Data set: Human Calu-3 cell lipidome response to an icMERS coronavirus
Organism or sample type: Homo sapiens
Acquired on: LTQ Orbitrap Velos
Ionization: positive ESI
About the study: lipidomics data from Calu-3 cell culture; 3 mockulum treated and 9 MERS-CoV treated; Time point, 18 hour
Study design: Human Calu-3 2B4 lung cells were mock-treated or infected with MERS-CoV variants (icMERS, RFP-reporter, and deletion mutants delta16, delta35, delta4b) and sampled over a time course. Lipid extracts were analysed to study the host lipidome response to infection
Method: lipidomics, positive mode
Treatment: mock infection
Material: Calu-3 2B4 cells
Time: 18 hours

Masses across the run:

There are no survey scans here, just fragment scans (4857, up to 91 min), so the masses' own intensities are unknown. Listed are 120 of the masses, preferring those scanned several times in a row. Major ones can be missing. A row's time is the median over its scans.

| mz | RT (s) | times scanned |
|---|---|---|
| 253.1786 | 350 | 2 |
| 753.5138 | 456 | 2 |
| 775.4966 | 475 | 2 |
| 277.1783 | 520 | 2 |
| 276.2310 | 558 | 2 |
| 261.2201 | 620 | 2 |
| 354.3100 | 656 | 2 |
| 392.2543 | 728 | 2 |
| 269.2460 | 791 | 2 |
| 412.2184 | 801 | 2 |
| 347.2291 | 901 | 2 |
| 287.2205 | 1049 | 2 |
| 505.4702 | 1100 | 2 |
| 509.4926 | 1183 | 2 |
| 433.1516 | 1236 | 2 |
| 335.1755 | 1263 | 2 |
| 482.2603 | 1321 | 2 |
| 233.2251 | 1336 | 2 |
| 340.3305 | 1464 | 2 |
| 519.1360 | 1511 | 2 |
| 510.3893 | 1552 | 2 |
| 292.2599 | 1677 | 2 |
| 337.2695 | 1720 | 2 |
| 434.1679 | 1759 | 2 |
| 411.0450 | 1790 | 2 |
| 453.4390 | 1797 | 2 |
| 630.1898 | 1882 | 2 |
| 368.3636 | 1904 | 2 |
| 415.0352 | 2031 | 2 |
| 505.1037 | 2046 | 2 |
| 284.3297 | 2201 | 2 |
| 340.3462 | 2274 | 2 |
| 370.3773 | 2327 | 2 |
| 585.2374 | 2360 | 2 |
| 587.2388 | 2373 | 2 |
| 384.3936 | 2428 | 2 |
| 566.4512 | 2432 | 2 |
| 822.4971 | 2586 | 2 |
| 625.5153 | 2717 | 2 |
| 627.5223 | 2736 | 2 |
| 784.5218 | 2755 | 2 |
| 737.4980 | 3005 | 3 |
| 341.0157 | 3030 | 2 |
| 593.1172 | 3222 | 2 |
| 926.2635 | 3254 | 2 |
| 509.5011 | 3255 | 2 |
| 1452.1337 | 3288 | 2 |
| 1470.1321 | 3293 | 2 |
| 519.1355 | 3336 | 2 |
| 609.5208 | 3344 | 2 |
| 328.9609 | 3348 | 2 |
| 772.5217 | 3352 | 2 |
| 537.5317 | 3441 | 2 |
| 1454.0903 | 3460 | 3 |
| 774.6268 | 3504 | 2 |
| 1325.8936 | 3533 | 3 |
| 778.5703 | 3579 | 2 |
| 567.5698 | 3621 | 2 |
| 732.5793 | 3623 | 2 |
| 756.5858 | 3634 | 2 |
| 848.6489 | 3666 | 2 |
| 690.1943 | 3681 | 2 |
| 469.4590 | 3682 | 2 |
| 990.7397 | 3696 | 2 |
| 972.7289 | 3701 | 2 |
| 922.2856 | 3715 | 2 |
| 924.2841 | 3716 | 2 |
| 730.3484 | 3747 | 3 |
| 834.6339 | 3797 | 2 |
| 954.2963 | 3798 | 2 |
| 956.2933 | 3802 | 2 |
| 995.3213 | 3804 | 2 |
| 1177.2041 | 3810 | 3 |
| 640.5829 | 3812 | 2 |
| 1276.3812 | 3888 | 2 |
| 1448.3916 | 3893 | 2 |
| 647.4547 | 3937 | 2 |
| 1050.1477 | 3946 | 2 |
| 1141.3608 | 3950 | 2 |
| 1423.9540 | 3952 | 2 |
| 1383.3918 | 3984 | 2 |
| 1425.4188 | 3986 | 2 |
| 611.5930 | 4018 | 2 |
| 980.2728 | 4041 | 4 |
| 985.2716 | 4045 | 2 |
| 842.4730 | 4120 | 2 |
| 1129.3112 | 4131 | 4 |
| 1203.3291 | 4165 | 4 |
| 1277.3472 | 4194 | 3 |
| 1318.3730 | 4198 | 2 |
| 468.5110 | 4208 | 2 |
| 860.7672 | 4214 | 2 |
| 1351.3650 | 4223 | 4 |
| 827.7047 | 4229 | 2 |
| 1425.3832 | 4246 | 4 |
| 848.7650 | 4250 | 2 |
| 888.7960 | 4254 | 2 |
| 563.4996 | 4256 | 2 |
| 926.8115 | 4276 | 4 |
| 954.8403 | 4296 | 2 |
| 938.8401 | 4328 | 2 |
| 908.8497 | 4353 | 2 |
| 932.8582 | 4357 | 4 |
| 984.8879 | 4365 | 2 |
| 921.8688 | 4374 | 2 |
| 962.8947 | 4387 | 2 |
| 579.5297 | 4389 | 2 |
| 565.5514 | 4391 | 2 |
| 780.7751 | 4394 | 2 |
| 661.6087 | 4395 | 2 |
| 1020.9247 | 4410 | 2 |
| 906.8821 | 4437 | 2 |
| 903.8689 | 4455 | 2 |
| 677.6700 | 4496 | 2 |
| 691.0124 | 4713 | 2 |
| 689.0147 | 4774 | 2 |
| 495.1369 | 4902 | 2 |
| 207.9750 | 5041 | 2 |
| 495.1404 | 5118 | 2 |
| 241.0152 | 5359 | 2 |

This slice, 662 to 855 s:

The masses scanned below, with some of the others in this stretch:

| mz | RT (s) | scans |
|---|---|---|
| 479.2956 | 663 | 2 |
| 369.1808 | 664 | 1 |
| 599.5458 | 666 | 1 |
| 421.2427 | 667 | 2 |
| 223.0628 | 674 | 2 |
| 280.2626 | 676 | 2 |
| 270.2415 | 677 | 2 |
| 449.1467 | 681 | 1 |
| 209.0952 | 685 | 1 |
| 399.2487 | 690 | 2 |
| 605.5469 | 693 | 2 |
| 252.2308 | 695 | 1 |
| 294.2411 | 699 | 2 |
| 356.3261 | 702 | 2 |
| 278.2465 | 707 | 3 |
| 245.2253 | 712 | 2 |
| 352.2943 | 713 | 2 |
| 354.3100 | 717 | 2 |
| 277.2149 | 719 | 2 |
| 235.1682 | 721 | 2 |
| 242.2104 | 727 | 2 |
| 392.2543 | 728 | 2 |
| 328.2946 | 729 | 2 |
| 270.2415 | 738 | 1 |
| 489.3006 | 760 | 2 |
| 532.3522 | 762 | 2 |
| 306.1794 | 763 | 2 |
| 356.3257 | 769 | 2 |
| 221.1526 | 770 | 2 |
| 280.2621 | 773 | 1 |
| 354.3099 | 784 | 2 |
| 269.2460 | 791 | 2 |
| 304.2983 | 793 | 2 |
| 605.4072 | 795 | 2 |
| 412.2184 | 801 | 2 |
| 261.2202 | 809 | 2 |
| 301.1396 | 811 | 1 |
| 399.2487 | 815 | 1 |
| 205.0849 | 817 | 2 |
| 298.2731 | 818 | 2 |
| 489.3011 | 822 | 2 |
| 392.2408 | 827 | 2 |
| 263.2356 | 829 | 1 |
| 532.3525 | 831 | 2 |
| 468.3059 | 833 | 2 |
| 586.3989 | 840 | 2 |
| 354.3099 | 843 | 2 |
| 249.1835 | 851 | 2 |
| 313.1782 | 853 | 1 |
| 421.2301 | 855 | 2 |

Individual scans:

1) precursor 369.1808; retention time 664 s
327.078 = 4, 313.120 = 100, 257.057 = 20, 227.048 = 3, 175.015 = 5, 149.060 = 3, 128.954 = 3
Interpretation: Tentative composition C21H25N2O4+. This scan alone may not settle the call.

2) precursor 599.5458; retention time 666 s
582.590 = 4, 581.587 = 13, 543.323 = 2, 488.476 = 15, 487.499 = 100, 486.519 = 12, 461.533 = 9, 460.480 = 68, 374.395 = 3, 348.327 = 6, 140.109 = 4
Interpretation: Ion formula C35H67N8+; adduct and structure open. This scan alone may not settle the call.

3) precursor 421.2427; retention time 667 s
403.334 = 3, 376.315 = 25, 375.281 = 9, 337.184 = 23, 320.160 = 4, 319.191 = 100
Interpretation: Ranked ion formulas (unconfirmed): C20H37O9+, score 0.08.

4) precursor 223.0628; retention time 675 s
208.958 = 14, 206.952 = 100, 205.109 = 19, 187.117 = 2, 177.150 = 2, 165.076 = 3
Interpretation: Reads as siloxane background ion. This scan alone may not settle the call.

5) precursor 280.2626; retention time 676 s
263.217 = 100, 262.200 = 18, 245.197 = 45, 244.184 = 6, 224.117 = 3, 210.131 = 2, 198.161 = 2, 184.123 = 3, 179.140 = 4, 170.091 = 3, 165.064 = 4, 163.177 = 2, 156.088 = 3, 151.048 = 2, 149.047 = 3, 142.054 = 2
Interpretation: Ion formula C18H34NO+; adduct and structure open. This scan alone may not settle the call. Much of the strong signal is not assigned to this ion.

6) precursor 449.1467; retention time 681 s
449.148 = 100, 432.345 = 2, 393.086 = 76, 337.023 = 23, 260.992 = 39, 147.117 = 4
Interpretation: Neutral losses: C4H8 to 393.086. Ranked ion formulas (unconfirmed): C20H25N4O6S+, score 0.49.

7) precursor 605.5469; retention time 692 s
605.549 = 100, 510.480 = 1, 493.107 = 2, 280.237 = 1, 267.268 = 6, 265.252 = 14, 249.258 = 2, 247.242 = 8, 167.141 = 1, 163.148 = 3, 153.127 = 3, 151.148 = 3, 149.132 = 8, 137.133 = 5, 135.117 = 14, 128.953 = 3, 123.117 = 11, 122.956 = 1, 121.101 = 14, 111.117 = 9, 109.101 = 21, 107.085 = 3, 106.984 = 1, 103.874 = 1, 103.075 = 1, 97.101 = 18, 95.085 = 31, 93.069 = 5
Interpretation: C39H73O4+; most likely C39H74O5 as [M+H-H2O]+. No structure assigned. Class: Glycerolipids.
Peak formulas, by exact mass: 605.549: C39H73O4+ (precursor); 267.268: C18H35O+; 265.252: C18H33O+; 249.258: C18H33+; 247.242: C18H31+; 163.148: C12H19+; 153.127: C10H17O+; 151.148: C11H19+; 149.132: C11H17+; 137.133: C10H17+; 135.117: C10H15+; 123.117: C9H15+; 121.101: C9H13+; 111.117: C8H15+; 109.101: C8H13+; 107.085: C8H11+; 103.075: C5H11O2+; 97.101: C7H13+; 95.085: C7H11+; 93.069: C7H9+

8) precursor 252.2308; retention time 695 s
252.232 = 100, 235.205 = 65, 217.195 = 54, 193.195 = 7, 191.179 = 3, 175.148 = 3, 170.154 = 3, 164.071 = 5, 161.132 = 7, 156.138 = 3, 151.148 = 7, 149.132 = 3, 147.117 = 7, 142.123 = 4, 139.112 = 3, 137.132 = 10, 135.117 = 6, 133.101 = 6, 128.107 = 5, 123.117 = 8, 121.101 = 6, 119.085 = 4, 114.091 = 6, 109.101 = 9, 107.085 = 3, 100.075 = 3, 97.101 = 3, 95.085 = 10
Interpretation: Ion formula C16H30NO+; adduct and structure open. Class: Fatty Acyls.
Peak formulas, by exact mass: 252.232: C16H30NO+ (precursor); 235.205: C16H27O+; 217.195: C16H25+; 193.195: C14H25+; 191.179: C14H23+; 175.148: C13H19+; 170.154: C10H20NO+; 156.138: C9H18NO+; 151.148: C11H19+; 149.132: C11H17+; 142.123: C8H16NO+; 139.112: C9H15O+; 137.132: C10H17+; 135.117: C10H15+; 133.101: C10H13+; 128.107: C7H14NO+; 123.117: C9H15+; 121.101: C9H13+; 119.085: C9H11+; 114.091: C6H12NO+; 109.101: C8H13+; 107.085: C8H11+; 97.101: C7H13+; 95.085: C7H11+

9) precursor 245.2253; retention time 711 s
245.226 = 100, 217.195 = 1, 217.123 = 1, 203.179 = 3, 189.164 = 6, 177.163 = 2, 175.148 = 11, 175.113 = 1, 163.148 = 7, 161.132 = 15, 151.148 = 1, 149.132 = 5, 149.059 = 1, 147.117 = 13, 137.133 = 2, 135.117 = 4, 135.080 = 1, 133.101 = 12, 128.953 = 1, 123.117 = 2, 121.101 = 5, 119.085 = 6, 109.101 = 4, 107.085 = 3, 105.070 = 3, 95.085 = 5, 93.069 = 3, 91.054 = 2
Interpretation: Ion formula C18H29+; adduct and structure open.
Peak formulas, by exact mass: 245.226: C18H29+ (precursor); 217.195: C16H25+; 203.179: C15H23+; 189.164: C14H21+; 177.163: C13H21+; 175.148: C13H19+; 163.148: C12H19+; 161.132: C12H17+; 151.148: C11H19+; 149.132: C11H17+; 147.117: C11H15+; 137.133: C10H17+; 135.117: C10H15+; 133.101: C10H13+; 123.117: C9H15+; 121.101: C9H13+; 119.085: C9H11+; 109.101: C8H13+; 107.085: C8H11+; 105.070: C8H9+; 95.085: C7H11+; 93.069: C7H9+; 91.054: C7H7+

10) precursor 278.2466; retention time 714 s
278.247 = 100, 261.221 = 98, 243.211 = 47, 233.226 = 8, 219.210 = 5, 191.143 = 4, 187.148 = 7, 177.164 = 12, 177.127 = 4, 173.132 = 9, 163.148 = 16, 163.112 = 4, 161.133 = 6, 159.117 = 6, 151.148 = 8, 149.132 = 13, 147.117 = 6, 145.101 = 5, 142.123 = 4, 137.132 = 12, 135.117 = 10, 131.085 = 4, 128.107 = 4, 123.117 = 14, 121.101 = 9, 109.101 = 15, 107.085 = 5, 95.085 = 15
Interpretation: Ion formula C18H32NO+; adduct and structure open.
Peak formulas, by exact mass: 278.247: C18H32NO+ (precursor); 261.221: C18H29O+; 243.211: C18H27+; 233.226: C17H29+; 219.210: C16H27+; 177.164: C13H21+; 177.127: C12H17O+; 163.148: C12H19+; 161.133: C12H17+; 151.148: C11H19+; 149.132: C11H17+; 147.117: C11H15+; 145.101: C11H13+; 142.123: C8H16NO+; 137.132: C10H17+; 135.117: C10H15+; 131.085: C10H11+; 128.107: C7H14NO+; 123.117: C9H15+; 121.101: C9H13+; 109.101: C8H13+; 107.085: C8H11+; 95.085: C7H11+

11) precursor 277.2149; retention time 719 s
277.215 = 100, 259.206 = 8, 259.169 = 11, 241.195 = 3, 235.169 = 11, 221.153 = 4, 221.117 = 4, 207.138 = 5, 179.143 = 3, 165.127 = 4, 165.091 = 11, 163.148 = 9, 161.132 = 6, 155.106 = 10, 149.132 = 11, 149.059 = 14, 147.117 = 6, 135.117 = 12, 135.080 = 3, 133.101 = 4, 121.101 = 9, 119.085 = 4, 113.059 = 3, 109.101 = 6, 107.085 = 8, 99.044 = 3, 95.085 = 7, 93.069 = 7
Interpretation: Ion formula C18H29O2+; adduct and structure open.
Peak formulas, by exact mass: 277.215: C18H29O2+ (precursor); 259.206: C18H27O+; 241.195: C18H25+; 235.169: C15H23O2+; 221.153: C14H21O2+; 207.138: C13H19O2+; 179.143: C12H19O+; 165.127: C11H17O+; 165.091: C10H13O2+; 163.148: C12H19+; 161.132: C12H17+; 155.106: C9H15O2+; 149.132: C11H17+; 149.059: C9H9O2+; 147.117: C11H15+; 135.117: C10H15+; 135.080: C9H11O+; 133.101: C10H13+; 121.101: C9H13+; 119.085: C9H11+; 113.059: C6H9O2+; 109.101: C8H13+; 107.085: C8H11+; 99.044: C5H7O2+; 95.085: C7H11+; 93.069: C7H9+

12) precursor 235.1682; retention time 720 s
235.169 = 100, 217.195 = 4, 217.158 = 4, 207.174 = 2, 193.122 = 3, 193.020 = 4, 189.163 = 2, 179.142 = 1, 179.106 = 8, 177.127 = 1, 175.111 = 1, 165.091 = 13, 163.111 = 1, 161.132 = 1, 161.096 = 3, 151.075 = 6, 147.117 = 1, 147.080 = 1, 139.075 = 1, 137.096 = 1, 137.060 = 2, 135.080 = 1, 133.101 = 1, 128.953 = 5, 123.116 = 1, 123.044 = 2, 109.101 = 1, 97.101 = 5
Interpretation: Ion formula C15H23O2+; adduct and structure open.
Peak formulas, by exact mass: 235.169: C15H23O2+ (precursor); 217.158: C15H21O+; 207.174: C14H23O+; 193.122: C12H17O2+; 189.163: C14H21+; 179.142: C12H19O+; 179.106: C11H15O2+; 177.127: C12H17O+; 175.111: C12H15O+; 165.091: C10H13O2+; 163.111: C11H15O+; 161.132: C12H17+; 161.096: C11H13O+; 151.075: C9H11O2+; 147.117: C11H15+; 147.080: C10H11O+; 139.075: C8H11O2+; 137.096: C9H13O+; 137.060: C8H9O2+; 135.080: C9H11O+; 133.101: C10H13+; 123.116: C9H15+; 123.044: C7H7O2+; 109.101: C8H13+; 97.101: C7H13+

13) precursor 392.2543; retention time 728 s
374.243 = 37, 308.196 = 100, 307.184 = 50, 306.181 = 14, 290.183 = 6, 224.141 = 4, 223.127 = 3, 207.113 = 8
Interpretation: C21H34N3O4+; most likely C21H33N3O4 as [M+H]+. No structure assigned. Class: Benzene and substituted derivatives.
Peak formulas, by exact mass: 374.243: C21H32N3O3+; 308.196: C16H26N3O3+; 306.181: C16H24N3O3+; 207.113: C11H15N2O2+
Possible structures for C21H33N3O4 [M+H]+ (probability): CC(C)(C)C(=O)Nc1cc(NC(=O)C(C)(C)C)c(O)c(NC(=O)C(C)(C)C)c1 (in silico), p=4%; CC(C)CC(=O)Nc1cc(NC(=O)CC(C)C)c(O)c(NC(=O)CC(C)C)c1 (in silico), p=4%; CCCCC(=O)Nc1cc(NC(=O)CCCC)c(O)c(NC(=O)CCCC)c1 (in silico), p=3%; something else, p=89%

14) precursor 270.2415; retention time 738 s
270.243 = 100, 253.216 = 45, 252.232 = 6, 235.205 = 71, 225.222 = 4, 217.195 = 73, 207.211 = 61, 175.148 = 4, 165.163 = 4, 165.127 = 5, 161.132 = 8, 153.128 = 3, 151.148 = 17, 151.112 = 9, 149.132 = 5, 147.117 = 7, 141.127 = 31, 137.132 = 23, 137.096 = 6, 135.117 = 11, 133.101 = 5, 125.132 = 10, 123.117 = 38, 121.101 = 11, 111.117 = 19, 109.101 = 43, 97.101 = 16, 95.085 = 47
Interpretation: Ion formula C16H32NO2+; adduct and structure open.
Peak formulas, by exact mass: 270.243: C16H32NO2+ (precursor); 253.216: C16H29O2+; 252.232: C16H30NO+; 235.205: C16H27O+; 225.222: C15H29O+; 217.195: C16H25+; 207.211: C15H27+; 175.148: C13H19+; 165.163: C12H21+; 153.128: C10H17O+; 151.148: C11H19+; 147.117: C11H15+; 141.127: C9H17O+; 137.132: C10H17+; 137.096: C9H13O+; 135.117: C10H15+; 133.101: C10H13+; 125.132: C9H17+; 123.117: C9H15+; 121.101: C9H13+; 111.117: C8H15+; 109.101: C8H13+; 97.101: C7H13+; 95.085: C7H11+

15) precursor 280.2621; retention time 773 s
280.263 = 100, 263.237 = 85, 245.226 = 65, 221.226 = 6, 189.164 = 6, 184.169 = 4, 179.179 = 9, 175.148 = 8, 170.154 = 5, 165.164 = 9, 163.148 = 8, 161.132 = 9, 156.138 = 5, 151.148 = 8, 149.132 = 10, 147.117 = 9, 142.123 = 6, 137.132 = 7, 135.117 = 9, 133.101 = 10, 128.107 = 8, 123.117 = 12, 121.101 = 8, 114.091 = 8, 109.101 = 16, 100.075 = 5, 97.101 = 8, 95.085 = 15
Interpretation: Ion formula C18H34NO+; adduct and structure open.
Peak formulas, by exact mass: 280.263: C18H34NO+ (precursor); 263.237: C18H31O+; 245.226: C18H29+; 221.226: C16H29+; 184.169: C11H22NO+; 179.179: C13H23+; 170.154: C10H20NO+; 165.164: C12H21+; 163.148: C12H19+; 156.138: C9H18NO+; 151.148: C11H19+; 149.132: C11H17+; 147.117: C11H15+; 142.123: C8H16NO+; 137.132: C10H17+; 135.117: C10H15+; 133.101: C10H13+; 128.107: C7H14NO+; 123.117: C9H15+; 121.101: C9H13+; 114.091: C6H12NO+; 109.101: C8H13+; 100.075: C5H10NO+; 97.101: C7H13+; 95.085: C7H11+

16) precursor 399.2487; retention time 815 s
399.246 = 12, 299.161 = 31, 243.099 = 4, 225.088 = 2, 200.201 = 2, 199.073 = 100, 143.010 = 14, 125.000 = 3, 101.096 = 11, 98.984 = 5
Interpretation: Putatively Tri(butoxyethyl)phosphate (C18H39O7P, [M+H]+): CCCCOCCOP(=O)(OCCOCCCC)OCCOCCCC. Belongs to Organic acids and derivatives / Organic phosphoric acids and derivatives.
Peak formulas, by exact mass: 399.246: C18H40O7P+ (precursor); 299.161: C12H28O6P+ (*OP(=O)(OCCOCCCC)OCCOCCCC); 243.099: C8H20O6P+; 225.088: C8H18O5P+; 199.073: C6H16O5P+; 143.010: C2H8O5P+; 125.000: C2H6O4P+; 101.096: C6H13O+ (*CCOCCCC); 98.984: H4O4P+

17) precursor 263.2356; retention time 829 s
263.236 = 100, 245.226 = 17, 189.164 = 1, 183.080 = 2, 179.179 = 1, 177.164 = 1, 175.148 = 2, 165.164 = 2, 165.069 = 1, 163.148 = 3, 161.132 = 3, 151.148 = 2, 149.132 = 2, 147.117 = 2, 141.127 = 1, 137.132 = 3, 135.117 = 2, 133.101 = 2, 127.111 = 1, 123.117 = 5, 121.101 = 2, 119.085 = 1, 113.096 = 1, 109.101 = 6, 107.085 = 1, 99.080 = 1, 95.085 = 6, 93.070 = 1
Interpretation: Ion formula C18H31O+; adduct and structure open. Class: Fatty Acyls.
Peak formulas, by exact mass: 263.236: C18H31O+ (precursor); 245.226: C18H29+; 189.164: C14H21+; 179.179: C13H23+; 177.164: C13H21+; 175.148: C13H19+; 165.164: C12H21+; 163.148: C12H19+; 161.132: C12H17+; 151.148: C11H19+; 149.132: C11H17+; 147.117: C11H15+; 141.127: C9H17O+; 137.132: C10H17+; 135.117: C10H15+; 133.101: C10H13+; 127.111: C8H15O+; 123.117: C9H15+; 121.101: C9H13+; 119.085: C9H11+; 113.096: C7H13O+; 109.101: C8H13+; 107.085: C8H11+; 99.080: C6H11O+; 95.085: C7H11+; 93.070: C7H9+

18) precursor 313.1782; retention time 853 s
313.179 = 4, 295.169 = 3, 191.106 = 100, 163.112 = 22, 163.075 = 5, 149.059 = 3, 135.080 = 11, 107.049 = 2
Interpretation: Ion formula C20H25O3+; adduct and structure open.
Peak formulas, by exact mass: 313.179: C20H25O3+ (precursor); 191.106: C12H15O2+; 163.112: C11H15O+; 163.075: C10H11O2+; 135.080: C9H11O+

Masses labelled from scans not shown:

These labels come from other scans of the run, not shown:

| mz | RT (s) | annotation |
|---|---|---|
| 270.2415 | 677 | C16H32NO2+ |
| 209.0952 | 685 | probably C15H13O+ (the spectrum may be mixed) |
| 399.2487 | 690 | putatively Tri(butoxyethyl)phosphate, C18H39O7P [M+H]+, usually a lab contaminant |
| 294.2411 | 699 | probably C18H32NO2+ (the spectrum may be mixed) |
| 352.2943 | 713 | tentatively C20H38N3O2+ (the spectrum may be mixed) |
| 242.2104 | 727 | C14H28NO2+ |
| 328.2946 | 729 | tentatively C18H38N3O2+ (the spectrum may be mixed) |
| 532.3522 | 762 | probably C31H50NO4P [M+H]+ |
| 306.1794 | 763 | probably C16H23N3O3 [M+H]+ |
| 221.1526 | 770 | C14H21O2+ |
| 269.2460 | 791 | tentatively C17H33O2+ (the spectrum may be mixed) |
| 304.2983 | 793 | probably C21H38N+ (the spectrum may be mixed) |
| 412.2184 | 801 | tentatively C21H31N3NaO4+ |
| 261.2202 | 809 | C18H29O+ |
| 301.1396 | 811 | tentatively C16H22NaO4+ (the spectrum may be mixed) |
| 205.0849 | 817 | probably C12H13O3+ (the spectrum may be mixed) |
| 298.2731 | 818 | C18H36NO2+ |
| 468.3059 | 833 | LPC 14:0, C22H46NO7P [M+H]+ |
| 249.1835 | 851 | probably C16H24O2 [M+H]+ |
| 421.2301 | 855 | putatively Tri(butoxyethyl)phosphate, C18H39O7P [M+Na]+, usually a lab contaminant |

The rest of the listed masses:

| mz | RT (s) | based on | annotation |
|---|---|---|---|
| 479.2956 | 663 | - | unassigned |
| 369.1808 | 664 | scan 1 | tentatively C21H25N2O4+ |
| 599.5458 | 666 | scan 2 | probably C35H67N8+ |
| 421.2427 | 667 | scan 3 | unassigned |
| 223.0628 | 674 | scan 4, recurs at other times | probably a siloxane background ion (perhaps background, or a peak's tail) |
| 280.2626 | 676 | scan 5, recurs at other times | probably C18H34NO+ (the spectrum may be mixed) (perhaps background, or a peak's tail) |
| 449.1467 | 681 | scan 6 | unassigned |
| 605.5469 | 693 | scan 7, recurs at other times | probably C39H74O5 [M+H-H2O]+ (perhaps background, or a peak's tail) |
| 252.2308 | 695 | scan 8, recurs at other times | C16H30NO+ (perhaps background, or a peak's tail) |
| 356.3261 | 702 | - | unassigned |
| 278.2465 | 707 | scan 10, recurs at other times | C18H32NO+ (perhaps background, or a peak's tail) |
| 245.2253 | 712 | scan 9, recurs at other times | C18H29+ (perhaps background, or a peak's tail) |
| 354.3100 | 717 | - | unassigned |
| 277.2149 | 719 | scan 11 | C18H29O2+ |
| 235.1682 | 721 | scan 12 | C15H23O2+ |
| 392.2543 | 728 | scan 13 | probably C21H33N3O4 [M+H]+ |
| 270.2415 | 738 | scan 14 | C16H32NO2+ |
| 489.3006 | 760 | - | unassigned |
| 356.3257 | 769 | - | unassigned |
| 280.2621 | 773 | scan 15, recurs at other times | C18H34NO+ (perhaps background, or a peak's tail) |
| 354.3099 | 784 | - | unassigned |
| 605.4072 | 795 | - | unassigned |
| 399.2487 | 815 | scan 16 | putatively Tri(butoxyethyl)phosphate, C18H39O7P [M+H]+, usually a lab contaminant |
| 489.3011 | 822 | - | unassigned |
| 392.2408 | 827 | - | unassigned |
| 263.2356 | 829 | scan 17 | C18H31O+ |
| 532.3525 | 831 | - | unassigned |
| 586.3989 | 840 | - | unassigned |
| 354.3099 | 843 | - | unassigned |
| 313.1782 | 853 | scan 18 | C20H25O3+ |